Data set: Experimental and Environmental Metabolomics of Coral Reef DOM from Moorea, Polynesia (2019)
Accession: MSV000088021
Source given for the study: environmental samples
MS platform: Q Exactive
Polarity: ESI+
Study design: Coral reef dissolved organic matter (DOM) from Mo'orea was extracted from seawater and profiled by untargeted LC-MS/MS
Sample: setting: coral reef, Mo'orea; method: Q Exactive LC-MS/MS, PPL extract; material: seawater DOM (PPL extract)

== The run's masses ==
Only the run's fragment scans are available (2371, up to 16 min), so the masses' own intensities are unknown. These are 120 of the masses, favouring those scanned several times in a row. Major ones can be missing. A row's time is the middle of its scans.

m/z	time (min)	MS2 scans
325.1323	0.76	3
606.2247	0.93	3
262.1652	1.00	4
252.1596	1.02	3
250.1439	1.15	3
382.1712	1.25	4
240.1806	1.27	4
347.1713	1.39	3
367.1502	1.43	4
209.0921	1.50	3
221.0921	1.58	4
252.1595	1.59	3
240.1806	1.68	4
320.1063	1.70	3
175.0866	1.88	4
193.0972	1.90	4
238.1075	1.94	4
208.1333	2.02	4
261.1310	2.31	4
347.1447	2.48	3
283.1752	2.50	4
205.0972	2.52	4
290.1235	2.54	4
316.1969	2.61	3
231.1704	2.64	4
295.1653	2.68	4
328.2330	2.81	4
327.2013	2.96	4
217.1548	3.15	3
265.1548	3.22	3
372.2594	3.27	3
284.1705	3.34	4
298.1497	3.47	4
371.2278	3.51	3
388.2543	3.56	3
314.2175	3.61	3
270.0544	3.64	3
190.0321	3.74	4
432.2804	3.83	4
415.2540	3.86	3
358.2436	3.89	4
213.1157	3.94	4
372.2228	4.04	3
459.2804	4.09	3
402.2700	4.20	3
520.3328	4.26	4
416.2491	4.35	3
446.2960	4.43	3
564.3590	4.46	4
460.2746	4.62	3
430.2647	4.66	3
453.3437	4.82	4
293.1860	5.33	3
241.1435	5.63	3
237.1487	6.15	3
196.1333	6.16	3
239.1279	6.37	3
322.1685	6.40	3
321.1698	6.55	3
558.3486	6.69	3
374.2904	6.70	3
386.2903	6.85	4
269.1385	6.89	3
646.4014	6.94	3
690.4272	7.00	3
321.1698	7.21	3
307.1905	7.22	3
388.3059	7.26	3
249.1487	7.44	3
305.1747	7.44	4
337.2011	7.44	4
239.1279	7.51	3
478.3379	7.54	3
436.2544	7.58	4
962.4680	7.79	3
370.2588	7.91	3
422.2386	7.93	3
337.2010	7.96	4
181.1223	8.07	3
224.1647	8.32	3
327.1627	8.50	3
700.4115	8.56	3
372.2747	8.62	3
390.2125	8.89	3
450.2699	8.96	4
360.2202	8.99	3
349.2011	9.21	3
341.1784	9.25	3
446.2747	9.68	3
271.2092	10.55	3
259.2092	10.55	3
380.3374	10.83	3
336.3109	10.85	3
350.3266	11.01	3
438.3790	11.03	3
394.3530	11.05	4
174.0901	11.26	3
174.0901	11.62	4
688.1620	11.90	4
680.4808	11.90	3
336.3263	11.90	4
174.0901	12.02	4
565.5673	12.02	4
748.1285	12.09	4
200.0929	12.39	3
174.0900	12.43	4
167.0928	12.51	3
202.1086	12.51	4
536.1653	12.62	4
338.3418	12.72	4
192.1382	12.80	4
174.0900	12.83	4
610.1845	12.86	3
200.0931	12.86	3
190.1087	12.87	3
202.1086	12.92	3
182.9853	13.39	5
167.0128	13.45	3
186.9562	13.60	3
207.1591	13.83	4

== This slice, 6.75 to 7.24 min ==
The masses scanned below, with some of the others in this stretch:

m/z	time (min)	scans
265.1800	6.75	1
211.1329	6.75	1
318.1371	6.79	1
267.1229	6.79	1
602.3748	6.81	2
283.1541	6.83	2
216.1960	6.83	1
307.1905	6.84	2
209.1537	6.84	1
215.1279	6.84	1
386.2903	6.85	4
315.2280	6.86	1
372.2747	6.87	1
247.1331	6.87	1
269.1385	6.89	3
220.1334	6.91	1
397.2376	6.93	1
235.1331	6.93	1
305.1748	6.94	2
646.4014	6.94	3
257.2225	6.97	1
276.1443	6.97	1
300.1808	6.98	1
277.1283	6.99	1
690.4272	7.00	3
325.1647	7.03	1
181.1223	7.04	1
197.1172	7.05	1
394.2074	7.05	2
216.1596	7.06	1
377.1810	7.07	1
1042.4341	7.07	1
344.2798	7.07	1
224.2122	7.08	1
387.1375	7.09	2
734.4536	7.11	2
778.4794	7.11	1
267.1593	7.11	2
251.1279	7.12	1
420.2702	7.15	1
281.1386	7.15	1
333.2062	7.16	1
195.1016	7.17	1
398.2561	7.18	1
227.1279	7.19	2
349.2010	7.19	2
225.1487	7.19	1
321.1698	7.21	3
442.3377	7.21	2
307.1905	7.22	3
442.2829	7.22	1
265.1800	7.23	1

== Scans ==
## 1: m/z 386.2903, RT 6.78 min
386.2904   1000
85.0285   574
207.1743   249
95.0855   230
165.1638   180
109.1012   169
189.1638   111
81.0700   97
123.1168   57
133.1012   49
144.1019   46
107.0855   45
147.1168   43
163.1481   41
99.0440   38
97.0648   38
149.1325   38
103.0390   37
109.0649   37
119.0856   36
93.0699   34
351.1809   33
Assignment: Fragments are those of a acylcarnitine. Mass fits CAR 14:1;O, C21H39NO5, as [M+H]+. The places of the oxygens and of any double bond are not determined.

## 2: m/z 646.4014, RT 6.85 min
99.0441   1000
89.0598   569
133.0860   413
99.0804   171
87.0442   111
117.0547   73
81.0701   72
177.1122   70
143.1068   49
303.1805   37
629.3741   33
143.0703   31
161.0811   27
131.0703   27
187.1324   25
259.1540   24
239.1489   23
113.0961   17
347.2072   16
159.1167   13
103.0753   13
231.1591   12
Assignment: C29H60NO14+; most likely C29H56O14 as [M+NH4]+. No structure assigned. Class: Carboxylic acids and derivatives.
Ranked candidates for C29H56O14 [M+NH4]+: C#CCOCCOCCOCCOCCOCCOCCOCCOCCOCCOCCOCCOCCOCCO, p=0.21 | not listed, p=0.79

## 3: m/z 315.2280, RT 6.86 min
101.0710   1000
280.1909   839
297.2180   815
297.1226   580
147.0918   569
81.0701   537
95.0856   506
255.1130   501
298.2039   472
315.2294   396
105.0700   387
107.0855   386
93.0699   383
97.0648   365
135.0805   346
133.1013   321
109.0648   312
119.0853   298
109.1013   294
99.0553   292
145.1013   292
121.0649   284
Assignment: Ion formula C16H31N2O4+; adduct and structure open.

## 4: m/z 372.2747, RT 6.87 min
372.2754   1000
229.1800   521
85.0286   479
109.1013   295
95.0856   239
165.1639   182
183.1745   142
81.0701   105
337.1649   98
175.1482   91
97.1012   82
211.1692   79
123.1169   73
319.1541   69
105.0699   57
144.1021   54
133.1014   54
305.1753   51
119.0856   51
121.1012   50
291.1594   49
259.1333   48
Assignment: Level 3: CAR 13:1;O | C20H37NO5 | [M+H]+. The places of the oxygens and of any double bond are not determined.

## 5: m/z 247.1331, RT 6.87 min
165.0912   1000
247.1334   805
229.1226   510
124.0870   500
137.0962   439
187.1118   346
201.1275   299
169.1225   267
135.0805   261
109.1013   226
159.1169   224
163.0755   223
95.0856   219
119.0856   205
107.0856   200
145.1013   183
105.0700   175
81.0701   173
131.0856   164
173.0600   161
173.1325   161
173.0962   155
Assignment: Ion formula C15H19O3+; adduct and structure open.

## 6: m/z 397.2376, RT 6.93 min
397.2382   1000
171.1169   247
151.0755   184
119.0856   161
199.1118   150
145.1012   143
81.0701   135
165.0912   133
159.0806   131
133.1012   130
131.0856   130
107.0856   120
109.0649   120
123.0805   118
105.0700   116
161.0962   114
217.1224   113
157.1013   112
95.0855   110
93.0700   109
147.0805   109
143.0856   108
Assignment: Ion formula C25H33O4+; adduct and structure open.

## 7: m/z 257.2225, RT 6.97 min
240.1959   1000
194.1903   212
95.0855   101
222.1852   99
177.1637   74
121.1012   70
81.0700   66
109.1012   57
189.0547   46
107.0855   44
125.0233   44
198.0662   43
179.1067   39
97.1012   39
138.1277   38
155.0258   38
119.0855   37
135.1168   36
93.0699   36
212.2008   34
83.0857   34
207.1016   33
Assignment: C14H29N2O2+; most likely C14H28N2O2 as [M+H]+. No structure assigned.
Ranked candidates: tetradecanediamide, NC(=O)CCCCCCCCCCCCC(N)=O as [M+H]+, p=0.44 | 13-cyanotridecanoic acid, N#CCCCCCCCCCCCCC(=O)O as [M+NH4]+, p=0.07 | not listed, p=0.49

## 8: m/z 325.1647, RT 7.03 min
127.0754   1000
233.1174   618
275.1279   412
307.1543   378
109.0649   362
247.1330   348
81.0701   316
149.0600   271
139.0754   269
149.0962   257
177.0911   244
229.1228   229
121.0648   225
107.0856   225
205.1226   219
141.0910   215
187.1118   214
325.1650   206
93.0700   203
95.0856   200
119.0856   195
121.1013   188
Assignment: C17H25O6+; most likely C17H24O6 as [M+H]+. No structure assigned.

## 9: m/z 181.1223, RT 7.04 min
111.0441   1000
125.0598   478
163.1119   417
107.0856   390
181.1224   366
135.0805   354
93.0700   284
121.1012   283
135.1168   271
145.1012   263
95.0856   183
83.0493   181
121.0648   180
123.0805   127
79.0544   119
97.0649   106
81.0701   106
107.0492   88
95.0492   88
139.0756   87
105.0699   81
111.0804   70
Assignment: Ion formula C11H17O2+; adduct and structure open.

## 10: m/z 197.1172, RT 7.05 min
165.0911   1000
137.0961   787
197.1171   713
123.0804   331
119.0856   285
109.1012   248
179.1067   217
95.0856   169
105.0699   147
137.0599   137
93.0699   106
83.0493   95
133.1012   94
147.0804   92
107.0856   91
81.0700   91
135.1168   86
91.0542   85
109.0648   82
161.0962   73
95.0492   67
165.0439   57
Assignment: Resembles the [M+H]+ spectrum of Methyl jasmonate (CCC=CCC1C(=O)CCC1CC(=O)OC, m/z 225.1485); the precursor differs by -C2H4. That gives C11H16O3 ([M+H]+). The formula is firmer than the structure.

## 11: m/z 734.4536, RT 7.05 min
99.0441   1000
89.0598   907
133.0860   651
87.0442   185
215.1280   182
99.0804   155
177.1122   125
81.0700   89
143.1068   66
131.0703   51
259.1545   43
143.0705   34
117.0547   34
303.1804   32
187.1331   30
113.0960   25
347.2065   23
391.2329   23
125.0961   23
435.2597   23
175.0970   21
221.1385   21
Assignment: C33H68NO16+; most likely C33H64O16 as [M+NH4]+. No structure assigned.

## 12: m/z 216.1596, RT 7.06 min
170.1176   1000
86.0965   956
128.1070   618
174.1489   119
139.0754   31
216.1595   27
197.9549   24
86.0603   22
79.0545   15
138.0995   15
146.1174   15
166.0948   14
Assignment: C11H21NO3, seen as [M+H]+; assigned to Ethyl 3-(N-butylacetamido)propionate, CCCCN(CCC(=O)OCC)C(C)=O. Class: Carboxylic acids and derivatives.
Ranked candidates for C11H21NO3 [M+H]+: Ethyl 3-(N-butylacetamido)propionate, CCCCN(CCC(=O)OCC)C(C)=O, p=0.96 | not listed, p=0.04

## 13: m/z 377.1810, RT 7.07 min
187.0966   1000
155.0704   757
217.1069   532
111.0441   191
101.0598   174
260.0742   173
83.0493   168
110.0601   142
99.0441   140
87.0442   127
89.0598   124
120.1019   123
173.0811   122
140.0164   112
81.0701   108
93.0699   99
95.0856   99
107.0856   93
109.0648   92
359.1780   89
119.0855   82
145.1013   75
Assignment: C17H29O9+; most likely C17H28O9 as [M+H]+. No structure assigned.

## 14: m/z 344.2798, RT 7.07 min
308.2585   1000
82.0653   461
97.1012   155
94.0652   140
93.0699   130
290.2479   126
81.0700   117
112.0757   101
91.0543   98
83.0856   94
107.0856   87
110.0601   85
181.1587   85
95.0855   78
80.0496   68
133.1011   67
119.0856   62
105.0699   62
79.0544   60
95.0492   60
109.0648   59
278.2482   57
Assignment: Ion formula C19H38NO4+; adduct and structure open.

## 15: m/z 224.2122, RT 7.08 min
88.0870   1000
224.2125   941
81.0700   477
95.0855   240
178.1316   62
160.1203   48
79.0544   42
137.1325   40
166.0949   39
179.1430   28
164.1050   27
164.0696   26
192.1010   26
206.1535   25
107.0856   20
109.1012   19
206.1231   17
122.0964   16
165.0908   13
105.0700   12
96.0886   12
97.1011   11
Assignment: C13H26N3+; most likely C13H25N3 as [M+H]+. No structure assigned.

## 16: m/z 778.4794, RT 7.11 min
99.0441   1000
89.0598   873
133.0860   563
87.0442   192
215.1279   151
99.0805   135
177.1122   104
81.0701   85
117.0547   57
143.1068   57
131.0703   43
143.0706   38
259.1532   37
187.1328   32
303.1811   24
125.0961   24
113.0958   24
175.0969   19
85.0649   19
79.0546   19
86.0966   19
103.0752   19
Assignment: C35H72NO17+; most likely C35H68O17 as [M+NH4]+. No structure assigned.
Ranked candidates for C35H68O17 [M+NH4]+: C#CCOCCOCCOCCOCCOCCOCCOCCOCCOCCOCCOCCOCCOCCOCCOCCOCCO, p=0.16 | not listed, p=0.84

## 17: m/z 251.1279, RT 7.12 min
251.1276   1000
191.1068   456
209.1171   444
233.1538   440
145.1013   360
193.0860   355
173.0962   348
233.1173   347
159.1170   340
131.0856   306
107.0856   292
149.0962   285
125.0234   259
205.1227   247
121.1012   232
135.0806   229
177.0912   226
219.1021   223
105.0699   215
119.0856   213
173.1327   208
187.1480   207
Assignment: Ion formula C14H19O4+; adduct and structure open.

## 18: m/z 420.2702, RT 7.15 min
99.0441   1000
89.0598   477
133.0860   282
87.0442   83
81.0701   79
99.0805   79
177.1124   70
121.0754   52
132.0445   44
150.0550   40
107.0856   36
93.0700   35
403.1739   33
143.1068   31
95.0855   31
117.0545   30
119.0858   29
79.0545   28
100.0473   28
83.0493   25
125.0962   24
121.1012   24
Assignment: Low-mass fragments fit 133.0860 C6H13O3+, 99.0441 C5H7O2+, 89.0598 C4H9O2+, 87.0442 C4H7O2+, 81.0701 C6H9+. Possible markers: 133.0860 (polyethylene glycol unit), 89.0598 (polyethylene glycol unit). Formula candidates: C19H38N3O7+, score 0.42.

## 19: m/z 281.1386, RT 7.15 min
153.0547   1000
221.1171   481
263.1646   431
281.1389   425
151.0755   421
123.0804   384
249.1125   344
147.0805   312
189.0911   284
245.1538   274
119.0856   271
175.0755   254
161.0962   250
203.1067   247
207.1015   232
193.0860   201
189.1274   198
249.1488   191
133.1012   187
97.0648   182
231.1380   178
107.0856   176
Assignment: Ion formula C15H21O5+; adduct and structure open.

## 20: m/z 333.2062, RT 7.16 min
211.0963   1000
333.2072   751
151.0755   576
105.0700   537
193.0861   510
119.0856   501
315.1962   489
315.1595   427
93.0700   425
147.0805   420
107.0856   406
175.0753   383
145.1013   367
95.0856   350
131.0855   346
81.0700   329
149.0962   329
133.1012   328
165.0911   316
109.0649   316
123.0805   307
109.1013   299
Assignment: Ion formula C20H29O4+; adduct and structure open.

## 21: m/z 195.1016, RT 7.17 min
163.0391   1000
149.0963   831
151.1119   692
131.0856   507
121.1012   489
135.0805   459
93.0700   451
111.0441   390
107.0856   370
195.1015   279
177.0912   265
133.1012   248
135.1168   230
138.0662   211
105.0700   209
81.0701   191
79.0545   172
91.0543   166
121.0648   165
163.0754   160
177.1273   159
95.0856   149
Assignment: Mass differences fit CO2 to 151.1119, CH2O2 to 149.0963, CH2O2 + H2O to 131.0856, C2H2O3 to 121.1012. C11H15O3+; most likely C11H14O3 as [M+H]+. No structure assigned.

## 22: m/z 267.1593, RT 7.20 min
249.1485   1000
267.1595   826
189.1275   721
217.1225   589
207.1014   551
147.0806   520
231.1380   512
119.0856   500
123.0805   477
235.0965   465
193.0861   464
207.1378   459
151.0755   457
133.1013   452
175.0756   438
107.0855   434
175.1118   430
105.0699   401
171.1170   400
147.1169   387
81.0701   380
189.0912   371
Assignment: Ion formula C15H23O4+; adduct and structure open.

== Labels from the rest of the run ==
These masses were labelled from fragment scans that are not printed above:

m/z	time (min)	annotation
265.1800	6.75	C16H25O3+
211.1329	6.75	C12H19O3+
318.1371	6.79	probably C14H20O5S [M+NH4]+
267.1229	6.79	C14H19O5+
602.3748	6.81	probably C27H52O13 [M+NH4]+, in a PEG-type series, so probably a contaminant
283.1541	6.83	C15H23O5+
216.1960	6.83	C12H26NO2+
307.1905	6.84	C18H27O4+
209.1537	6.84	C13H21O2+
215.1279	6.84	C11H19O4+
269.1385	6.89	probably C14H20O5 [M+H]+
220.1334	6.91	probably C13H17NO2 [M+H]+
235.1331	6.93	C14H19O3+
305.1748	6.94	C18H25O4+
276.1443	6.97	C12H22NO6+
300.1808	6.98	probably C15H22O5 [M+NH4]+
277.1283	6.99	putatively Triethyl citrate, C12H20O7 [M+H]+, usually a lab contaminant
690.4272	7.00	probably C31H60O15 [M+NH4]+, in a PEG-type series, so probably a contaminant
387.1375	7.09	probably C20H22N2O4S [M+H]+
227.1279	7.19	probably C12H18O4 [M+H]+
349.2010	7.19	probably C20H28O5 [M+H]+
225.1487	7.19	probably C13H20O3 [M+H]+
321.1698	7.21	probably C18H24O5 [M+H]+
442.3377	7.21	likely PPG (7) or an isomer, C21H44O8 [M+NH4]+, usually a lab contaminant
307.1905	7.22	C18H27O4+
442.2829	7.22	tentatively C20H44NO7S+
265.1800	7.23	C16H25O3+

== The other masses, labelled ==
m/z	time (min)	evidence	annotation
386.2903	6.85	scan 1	CAR 14:1;O, C21H39NO5 [M+H]+
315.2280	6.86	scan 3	C16H31N2O4+
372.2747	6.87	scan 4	CAR 13:1;O, C20H37NO5 [M+H]+
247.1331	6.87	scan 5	C15H19O3+
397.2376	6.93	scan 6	C25H33O4+
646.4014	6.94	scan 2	probably C29H56O14 [M+NH4]+, in a PEG-type series, so probably a contaminant
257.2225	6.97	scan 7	probably C14H28N2O2 [M+H]+
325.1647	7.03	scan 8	probably C17H24O6 [M+H]+
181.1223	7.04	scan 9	C11H17O2+
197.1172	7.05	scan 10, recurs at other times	probably C11H16O3 [M+H]+ (perhaps background, or a peak's tail)
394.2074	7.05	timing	probably [M+NH4]+ of the molecule that gives 377.1810 (C17H28O9)
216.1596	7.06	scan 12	Ethyl 3-(N-butylacetamido)propionate, C11H21NO3 [M+H]+
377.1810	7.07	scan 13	probably C17H28O9 [M+H]+
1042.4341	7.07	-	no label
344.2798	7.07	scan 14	C19H38NO4+
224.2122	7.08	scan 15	probably C13H25N3 [M+H]+
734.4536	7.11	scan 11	probably C33H64O16 [M+NH4]+, in a PEG-type series, so probably a contaminant
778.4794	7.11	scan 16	probably C35H68O17 [M+NH4]+, in a PEG-type series, so probably a contaminant
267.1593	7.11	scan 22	C15H23O4+
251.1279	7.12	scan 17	C14H19O4+
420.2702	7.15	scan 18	no label
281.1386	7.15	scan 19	C15H21O5+
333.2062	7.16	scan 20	C20H29O4+
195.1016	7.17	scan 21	probably C11H14O3 [M+H]+
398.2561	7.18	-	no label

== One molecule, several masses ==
- At 7.07 min, 2 masses probably come from one molecule, C17H28O9: 377.1810 [M+H]+ and 394.2074 [M+NH4]+.